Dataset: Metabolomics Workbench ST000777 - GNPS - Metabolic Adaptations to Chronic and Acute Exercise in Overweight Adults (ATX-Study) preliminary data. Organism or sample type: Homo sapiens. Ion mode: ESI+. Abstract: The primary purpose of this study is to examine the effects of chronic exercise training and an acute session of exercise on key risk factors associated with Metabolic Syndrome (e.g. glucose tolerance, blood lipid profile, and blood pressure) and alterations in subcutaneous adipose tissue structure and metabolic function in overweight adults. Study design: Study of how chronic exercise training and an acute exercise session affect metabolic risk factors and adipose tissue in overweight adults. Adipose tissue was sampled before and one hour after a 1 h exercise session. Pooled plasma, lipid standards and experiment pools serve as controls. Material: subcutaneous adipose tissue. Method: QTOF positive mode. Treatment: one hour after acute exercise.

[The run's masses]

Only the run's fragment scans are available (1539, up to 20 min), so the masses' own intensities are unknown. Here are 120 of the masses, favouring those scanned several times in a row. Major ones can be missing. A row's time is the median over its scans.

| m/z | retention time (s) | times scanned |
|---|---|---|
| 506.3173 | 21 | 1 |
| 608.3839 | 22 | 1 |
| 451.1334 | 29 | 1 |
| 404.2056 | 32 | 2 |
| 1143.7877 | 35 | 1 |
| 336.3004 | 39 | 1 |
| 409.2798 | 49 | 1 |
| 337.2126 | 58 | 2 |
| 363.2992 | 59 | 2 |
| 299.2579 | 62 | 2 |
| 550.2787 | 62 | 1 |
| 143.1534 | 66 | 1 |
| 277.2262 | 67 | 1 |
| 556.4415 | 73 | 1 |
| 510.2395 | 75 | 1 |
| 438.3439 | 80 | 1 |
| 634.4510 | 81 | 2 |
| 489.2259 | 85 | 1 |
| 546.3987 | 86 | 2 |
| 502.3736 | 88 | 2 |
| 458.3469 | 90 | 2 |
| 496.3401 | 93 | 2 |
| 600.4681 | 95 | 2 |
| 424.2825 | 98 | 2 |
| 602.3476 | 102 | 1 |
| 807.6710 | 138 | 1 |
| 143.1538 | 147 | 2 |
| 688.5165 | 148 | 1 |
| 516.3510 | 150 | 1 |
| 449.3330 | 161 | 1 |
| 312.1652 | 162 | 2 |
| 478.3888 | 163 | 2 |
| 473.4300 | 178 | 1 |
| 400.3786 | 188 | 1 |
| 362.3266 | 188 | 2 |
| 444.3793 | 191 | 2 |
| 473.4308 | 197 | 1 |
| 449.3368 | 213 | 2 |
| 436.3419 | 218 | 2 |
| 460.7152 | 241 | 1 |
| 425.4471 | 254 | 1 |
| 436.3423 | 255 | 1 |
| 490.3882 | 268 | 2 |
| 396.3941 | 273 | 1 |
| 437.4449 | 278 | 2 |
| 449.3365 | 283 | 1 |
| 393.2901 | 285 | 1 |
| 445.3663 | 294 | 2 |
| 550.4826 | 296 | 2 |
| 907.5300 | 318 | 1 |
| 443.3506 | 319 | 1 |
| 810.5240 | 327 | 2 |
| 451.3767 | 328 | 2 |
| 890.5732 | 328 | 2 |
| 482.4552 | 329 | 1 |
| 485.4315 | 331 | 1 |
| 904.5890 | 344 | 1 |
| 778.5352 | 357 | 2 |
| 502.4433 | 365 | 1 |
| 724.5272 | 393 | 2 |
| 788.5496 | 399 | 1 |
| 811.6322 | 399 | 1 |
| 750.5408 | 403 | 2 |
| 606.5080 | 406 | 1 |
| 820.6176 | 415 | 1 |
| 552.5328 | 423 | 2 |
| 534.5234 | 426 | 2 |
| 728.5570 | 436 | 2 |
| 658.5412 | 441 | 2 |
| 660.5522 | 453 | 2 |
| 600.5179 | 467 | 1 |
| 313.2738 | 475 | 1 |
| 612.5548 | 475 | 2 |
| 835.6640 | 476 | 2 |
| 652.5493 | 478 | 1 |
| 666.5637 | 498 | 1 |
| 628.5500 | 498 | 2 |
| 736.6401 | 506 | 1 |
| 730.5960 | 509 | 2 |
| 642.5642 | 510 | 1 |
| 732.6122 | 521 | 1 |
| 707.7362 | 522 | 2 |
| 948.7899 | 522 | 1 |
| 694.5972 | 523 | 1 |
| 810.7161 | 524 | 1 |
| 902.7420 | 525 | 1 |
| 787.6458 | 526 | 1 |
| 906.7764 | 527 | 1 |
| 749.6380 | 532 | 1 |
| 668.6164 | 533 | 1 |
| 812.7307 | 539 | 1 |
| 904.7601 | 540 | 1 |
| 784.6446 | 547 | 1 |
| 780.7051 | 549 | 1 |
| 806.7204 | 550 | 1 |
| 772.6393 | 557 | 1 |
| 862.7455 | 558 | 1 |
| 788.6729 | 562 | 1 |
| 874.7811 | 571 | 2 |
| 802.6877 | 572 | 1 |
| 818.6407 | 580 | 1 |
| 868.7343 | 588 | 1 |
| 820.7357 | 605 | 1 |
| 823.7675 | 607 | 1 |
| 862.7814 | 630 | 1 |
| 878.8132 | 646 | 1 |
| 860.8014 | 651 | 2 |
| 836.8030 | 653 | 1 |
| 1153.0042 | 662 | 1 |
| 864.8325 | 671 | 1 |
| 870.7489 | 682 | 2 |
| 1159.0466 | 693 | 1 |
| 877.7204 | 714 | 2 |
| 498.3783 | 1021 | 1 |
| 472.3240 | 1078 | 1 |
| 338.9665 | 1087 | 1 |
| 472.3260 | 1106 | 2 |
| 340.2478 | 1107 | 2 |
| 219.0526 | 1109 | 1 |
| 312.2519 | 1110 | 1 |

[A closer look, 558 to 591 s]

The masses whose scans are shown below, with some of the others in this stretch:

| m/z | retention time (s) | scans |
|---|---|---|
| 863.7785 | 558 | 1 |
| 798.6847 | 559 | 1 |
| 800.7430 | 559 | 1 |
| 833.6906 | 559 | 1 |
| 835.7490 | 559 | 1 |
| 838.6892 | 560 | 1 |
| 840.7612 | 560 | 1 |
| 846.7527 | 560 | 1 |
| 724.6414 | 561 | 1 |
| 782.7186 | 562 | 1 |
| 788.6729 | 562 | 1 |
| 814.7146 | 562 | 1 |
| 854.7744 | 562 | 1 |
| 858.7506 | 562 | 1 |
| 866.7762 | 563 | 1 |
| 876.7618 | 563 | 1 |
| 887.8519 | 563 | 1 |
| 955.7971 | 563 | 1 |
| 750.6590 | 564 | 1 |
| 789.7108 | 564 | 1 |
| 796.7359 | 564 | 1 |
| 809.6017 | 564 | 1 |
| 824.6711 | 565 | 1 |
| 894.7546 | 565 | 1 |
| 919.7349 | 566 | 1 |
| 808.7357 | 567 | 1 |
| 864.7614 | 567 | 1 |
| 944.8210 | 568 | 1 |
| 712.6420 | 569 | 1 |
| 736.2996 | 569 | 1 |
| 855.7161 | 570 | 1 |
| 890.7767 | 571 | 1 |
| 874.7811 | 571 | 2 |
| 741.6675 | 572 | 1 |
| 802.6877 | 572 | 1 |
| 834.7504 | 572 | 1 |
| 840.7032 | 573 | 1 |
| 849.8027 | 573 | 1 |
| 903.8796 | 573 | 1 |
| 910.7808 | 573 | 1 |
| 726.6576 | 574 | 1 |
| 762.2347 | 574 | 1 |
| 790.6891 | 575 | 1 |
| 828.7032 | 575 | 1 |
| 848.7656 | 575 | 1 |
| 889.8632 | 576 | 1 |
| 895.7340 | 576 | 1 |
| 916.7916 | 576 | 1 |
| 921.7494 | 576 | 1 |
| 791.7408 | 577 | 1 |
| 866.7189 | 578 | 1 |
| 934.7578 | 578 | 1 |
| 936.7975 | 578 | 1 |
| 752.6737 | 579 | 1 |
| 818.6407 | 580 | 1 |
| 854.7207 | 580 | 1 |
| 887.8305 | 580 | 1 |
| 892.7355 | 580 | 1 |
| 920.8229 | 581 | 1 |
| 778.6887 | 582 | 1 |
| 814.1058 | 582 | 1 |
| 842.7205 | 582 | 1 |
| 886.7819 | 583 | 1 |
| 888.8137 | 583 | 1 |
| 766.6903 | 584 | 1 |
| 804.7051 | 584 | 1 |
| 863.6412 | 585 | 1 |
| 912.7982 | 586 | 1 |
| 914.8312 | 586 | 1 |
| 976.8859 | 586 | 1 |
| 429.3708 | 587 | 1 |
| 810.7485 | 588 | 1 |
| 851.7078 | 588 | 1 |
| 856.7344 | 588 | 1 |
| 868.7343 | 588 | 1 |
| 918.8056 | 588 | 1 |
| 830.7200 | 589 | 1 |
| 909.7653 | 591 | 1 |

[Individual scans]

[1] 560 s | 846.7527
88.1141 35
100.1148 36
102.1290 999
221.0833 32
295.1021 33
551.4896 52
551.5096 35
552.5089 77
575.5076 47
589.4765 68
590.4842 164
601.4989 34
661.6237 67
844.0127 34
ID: Tentative composition C53H100NO6+. Another ion of the same compound would help confirm this.

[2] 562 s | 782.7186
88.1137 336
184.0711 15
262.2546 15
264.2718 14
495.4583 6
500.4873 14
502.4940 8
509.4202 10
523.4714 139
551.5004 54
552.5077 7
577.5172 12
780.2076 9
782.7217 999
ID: The ion is C48H96NO6+. This scan alone may not settle the call.

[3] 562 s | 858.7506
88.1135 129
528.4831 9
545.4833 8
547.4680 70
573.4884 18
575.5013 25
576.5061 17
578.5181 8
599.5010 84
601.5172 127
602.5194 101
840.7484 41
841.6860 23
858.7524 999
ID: Tentative composition C54H100NO6+. This scan alone may not settle the call.

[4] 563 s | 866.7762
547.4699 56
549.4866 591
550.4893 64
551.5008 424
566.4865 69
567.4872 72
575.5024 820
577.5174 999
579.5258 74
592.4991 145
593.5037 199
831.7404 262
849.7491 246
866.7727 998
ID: Precursor loses H2O + NH3 to 831.7404. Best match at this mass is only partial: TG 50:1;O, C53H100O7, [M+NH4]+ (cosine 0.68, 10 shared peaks).

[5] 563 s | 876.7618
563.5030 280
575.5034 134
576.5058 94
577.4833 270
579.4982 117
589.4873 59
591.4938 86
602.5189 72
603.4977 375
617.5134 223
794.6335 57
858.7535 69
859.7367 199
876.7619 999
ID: Precursor loses NH3 to 859.7367, H2O to 858.7535. Likely formula C54H98O7 ([M+NH4]+, ion C54H102NO7+). (p = 0.95) Class: Glycerolipids.

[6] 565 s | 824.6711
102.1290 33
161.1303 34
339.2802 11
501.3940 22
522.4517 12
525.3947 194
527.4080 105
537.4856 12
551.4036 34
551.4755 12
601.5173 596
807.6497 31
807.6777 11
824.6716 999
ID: Tentative composition C52H90NO6+.

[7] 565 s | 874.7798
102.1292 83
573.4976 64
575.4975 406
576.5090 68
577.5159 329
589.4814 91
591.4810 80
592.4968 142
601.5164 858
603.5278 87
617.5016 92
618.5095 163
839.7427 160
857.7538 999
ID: The ion is C55H104NO6+.

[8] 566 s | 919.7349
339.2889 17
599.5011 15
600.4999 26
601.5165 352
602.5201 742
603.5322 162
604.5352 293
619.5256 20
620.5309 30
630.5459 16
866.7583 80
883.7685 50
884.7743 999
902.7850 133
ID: The ion is C57H100NaO7+. Another ion of the same compound would help confirm this.

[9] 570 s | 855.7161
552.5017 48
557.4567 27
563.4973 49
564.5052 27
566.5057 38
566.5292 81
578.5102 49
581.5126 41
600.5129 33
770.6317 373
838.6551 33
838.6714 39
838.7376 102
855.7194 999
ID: Tentative composition C53H95N2O6+. Another ion of the same compound would help confirm this. (p = 0.52)

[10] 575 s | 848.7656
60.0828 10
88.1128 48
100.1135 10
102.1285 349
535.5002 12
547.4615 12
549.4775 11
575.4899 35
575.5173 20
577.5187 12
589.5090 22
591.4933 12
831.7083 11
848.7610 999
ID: Low-mass fragments fit 102.1285 C6H16N+, 88.1128 C5H14N+.

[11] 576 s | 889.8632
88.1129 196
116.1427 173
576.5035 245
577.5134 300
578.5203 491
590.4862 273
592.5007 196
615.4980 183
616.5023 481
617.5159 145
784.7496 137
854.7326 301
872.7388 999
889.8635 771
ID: Low-mass fragments fit 116.1427 C7H18N+, 88.1129 C5H14N+.

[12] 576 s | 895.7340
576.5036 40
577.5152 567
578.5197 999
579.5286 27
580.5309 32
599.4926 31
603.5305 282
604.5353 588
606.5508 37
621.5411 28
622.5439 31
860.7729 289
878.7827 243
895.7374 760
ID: The ion is C55H100NaO7+. Another ion of the same compound would help confirm this.

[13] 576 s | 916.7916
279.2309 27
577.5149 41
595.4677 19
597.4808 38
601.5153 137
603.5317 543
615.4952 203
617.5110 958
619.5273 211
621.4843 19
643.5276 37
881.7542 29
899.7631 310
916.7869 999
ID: Tentative: TG 54:4;O (C57H102O7, [M+NH4]+). Belongs to triacylglycerol.

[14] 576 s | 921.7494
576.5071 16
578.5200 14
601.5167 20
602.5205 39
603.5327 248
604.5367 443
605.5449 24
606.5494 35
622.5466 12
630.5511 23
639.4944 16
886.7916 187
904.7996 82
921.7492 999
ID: Comes out with scan 13, and the two masses fit one molecule, C57H102O7, as [M+NH4]+ there and [M+Na]+ here. The ion is then C57H102NaO7+.

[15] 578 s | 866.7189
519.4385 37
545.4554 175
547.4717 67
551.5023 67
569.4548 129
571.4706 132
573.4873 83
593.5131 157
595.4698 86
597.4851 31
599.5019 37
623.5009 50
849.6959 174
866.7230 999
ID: [M+NH4]+ of TG 52:7, C55H92O6 (rule-based lipid annotation).

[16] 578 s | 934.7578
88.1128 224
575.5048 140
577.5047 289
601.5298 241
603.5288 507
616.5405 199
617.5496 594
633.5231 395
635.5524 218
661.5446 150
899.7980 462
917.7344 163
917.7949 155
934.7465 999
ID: Precursor loses NH3 to 917.7344. Low-mass fragments fit 88.1128 C5H14N+.

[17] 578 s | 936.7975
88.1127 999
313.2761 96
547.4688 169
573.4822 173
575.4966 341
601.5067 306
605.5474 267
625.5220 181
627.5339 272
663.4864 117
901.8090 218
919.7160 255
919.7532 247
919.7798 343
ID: Tentative composition C60H106NO6+. (p = 0.89)

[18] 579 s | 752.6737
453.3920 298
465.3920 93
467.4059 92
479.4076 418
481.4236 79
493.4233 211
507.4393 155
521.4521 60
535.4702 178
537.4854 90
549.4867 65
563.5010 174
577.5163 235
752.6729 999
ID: Lipid: TG 43:1 (C46H86O6, [M+NH4]+). Only the total of carbons and double bonds is known.

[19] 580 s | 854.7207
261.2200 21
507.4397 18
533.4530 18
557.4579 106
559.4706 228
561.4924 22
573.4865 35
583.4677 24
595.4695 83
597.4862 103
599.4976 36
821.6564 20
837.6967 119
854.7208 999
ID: [M+NH4]+ of TG 51:6, C54H92O6 (rule-based lipid annotation).

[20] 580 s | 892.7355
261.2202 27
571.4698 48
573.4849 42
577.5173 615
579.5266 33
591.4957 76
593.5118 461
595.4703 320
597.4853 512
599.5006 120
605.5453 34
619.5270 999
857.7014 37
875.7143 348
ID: triacylglycerol; TG 54:8; C57H94O6; [M+NH4]+. Only the total of carbons and double bonds is known.

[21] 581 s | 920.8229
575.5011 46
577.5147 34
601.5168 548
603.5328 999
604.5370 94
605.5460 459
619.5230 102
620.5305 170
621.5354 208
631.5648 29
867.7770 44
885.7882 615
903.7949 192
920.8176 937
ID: Precursor loses H2O + NH3 to 885.7882. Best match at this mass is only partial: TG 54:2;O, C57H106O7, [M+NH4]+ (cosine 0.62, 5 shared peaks).

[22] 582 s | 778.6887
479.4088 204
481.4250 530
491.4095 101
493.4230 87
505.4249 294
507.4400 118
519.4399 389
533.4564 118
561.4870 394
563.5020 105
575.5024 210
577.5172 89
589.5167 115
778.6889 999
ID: Lipid: TG 45:2 (C48H88O6, [M+NH4]+).

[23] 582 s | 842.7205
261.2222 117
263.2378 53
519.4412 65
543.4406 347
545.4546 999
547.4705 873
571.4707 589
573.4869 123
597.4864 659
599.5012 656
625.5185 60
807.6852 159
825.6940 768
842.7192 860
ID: Level 3: TG 50:5 | C53H92O6 | [M+NH4]+. Sum composition; the individual chains are not resolved.

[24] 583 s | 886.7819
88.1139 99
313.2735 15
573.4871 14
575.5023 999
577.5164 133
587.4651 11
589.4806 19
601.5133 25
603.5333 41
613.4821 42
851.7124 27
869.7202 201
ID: Likely formula C56H100O6 ([M+NH4]+, ion C56H104NO6+). (p = 0.99) Class: Glycerolipids.

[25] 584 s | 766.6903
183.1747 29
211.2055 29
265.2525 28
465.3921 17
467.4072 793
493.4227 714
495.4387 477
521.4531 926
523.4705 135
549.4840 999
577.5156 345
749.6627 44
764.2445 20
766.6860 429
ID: Level 3: TG 44:1 | C47H88O6 | [M+NH4]+.

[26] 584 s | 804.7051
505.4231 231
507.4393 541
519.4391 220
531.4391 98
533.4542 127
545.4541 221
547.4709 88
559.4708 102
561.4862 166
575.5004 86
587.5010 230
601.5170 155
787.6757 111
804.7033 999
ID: Lipid: TG 47:3 (C50H90O6, [M+NH4]+).

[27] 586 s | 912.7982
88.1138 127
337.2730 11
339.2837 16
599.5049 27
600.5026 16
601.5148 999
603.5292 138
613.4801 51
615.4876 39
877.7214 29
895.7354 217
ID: Tentative composition C58H106NO6+. The call may need more than this one scan.

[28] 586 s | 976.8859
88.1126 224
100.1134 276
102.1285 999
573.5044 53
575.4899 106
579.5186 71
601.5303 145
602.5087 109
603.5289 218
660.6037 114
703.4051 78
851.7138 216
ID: Low-mass fragments fit 102.1285 C6H16N+, 88.1126 C5H14N+.

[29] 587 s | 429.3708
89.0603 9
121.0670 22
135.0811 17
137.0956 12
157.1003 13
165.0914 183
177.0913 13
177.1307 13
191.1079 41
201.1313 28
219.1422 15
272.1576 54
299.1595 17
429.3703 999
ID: The ion is C29H49O2+. (p = 0.97)

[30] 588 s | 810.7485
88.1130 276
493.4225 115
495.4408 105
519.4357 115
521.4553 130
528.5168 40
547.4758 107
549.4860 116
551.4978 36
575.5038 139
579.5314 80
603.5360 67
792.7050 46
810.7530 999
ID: The ion is C50H100NO6+.

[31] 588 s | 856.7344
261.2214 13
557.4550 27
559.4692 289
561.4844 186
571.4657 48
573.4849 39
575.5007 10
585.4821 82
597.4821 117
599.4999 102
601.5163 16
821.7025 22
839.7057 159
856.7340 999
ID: Level 3: TG 51:5 | C54H94O6 | [M+NH4]+.

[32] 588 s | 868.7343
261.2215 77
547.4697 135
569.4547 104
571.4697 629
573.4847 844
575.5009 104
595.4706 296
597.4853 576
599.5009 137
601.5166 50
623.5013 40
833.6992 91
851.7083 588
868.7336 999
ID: Level 3: TG 52:6 | C55H94O6 | [M+NH4]+.

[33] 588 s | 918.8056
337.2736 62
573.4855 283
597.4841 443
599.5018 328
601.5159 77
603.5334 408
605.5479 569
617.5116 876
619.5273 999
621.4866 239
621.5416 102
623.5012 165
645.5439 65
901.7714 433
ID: Tentative composition C57H108NO7+.

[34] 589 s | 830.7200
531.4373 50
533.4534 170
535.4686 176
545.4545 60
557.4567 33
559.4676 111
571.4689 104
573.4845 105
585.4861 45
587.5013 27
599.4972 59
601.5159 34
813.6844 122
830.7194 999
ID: Level 4: C52H96NO6+.

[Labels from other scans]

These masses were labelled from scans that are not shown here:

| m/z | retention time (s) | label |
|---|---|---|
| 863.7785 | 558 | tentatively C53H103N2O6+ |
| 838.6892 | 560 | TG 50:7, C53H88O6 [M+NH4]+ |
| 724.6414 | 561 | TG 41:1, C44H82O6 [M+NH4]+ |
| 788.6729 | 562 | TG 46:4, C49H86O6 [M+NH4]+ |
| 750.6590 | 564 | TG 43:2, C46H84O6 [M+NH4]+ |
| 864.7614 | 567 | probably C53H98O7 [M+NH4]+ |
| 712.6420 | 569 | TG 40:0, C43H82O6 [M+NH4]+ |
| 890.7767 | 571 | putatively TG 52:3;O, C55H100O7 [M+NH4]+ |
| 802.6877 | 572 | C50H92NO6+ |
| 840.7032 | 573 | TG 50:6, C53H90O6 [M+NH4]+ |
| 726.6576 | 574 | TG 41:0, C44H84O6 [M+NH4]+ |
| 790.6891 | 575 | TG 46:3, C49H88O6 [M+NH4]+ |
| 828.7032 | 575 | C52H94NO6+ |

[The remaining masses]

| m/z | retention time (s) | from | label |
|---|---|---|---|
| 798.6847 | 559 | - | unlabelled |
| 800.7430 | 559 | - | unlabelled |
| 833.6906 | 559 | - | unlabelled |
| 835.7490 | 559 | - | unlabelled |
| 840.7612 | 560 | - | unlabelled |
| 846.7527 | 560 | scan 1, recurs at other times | tentatively C53H100NO6+ (perhaps background, or a peak's tail) |
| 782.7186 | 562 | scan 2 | probably C48H96NO6+ |
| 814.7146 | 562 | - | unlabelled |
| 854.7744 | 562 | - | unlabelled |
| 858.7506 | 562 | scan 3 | tentatively C54H100NO6+ |
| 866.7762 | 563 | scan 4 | unlabelled |
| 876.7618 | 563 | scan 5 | probably C54H98O7 [M+NH4]+ |
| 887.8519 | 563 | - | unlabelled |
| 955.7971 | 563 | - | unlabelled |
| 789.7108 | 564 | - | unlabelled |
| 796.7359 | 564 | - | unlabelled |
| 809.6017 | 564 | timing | probably [M+K]+ of the molecule that gives 788.6729 (TG 46:4) |
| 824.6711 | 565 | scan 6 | tentatively C52H90NO6+ |
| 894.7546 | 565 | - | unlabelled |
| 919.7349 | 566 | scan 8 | probably C57H100NaO7+ |
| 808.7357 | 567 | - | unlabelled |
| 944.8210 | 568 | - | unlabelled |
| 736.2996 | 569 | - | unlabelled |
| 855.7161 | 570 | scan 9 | tentatively C53H95N2O6+ |
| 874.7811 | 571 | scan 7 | probably C55H104NO6+ |
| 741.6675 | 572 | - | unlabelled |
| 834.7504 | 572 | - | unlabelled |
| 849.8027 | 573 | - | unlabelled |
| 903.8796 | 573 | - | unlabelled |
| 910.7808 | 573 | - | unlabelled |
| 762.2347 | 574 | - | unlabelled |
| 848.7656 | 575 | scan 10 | unlabelled |
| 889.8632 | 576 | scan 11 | unlabelled |
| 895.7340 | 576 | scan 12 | probably C55H100NaO7+ |
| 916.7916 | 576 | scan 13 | tentatively TG 54:4;O or an isomer, C57H102O7 [M+NH4]+ |
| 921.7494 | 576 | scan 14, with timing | probably [M+Na]+ of the molecule that gives 916.7916 (tentatively TG 54:4;O or an isomer) |
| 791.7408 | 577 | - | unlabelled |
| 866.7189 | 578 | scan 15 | TG 52:7, C55H92O6 [M+NH4]+ |
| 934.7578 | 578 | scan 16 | unlabelled |
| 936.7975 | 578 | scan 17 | tentatively C60H106NO6+ |
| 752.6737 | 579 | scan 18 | TG 43:1, C46H86O6 [M+NH4]+ |
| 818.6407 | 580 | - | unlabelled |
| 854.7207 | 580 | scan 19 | TG 51:6, C54H92O6 [M+NH4]+ |
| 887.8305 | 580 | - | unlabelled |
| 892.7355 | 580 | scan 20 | TG 54:8, C57H94O6 [M+NH4]+ |
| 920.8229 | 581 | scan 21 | unlabelled |
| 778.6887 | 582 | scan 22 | TG 45:2, C48H88O6 [M+NH4]+ |
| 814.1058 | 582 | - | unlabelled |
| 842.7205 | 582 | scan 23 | TG 50:5, C53H92O6 [M+NH4]+ |
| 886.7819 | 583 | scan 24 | probably C56H100O6 [M+NH4]+ |
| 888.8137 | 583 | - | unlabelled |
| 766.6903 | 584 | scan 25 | TG 44:1, C47H88O6 [M+NH4]+ |
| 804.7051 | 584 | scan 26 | TG 47:3, C50H90O6 [M+NH4]+ |
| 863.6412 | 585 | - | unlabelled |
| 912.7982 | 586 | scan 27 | tentatively C58H106NO6+ |
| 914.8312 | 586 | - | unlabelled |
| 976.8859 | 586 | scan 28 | unlabelled |
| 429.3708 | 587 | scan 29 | C29H49O2+ |
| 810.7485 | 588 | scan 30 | probably C50H100NO6+ |
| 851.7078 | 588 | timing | probably [M+H]+ of the molecule that gives 868.7343 (TG 52:6) |
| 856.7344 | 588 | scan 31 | TG 51:5, C54H94O6 [M+NH4]+ |
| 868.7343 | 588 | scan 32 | TG 52:6, C55H94O6 [M+NH4]+ |
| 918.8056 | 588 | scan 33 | tentatively C57H108NO7+ |
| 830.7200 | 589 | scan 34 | C52H96NO6+ |
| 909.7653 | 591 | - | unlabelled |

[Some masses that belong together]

- At 562 s, 2 masses probably come from one molecule, TG 46:4 (C49H86O6): 788.6729 [M+NH4]+ and 809.6017 [M+K]+.
- At 576 s, 2 masses probably come from one molecule, tentatively TG 54:4;O or an isomer (C57H102O7): 916.7916 [M+NH4]+ and 921.7494 [M+Na]+.
- At 588 s, 2 masses probably come from one molecule, TG 52:6 (C55H94O6): 868.7343 [M+NH4]+ and 851.7078 [M+H]+.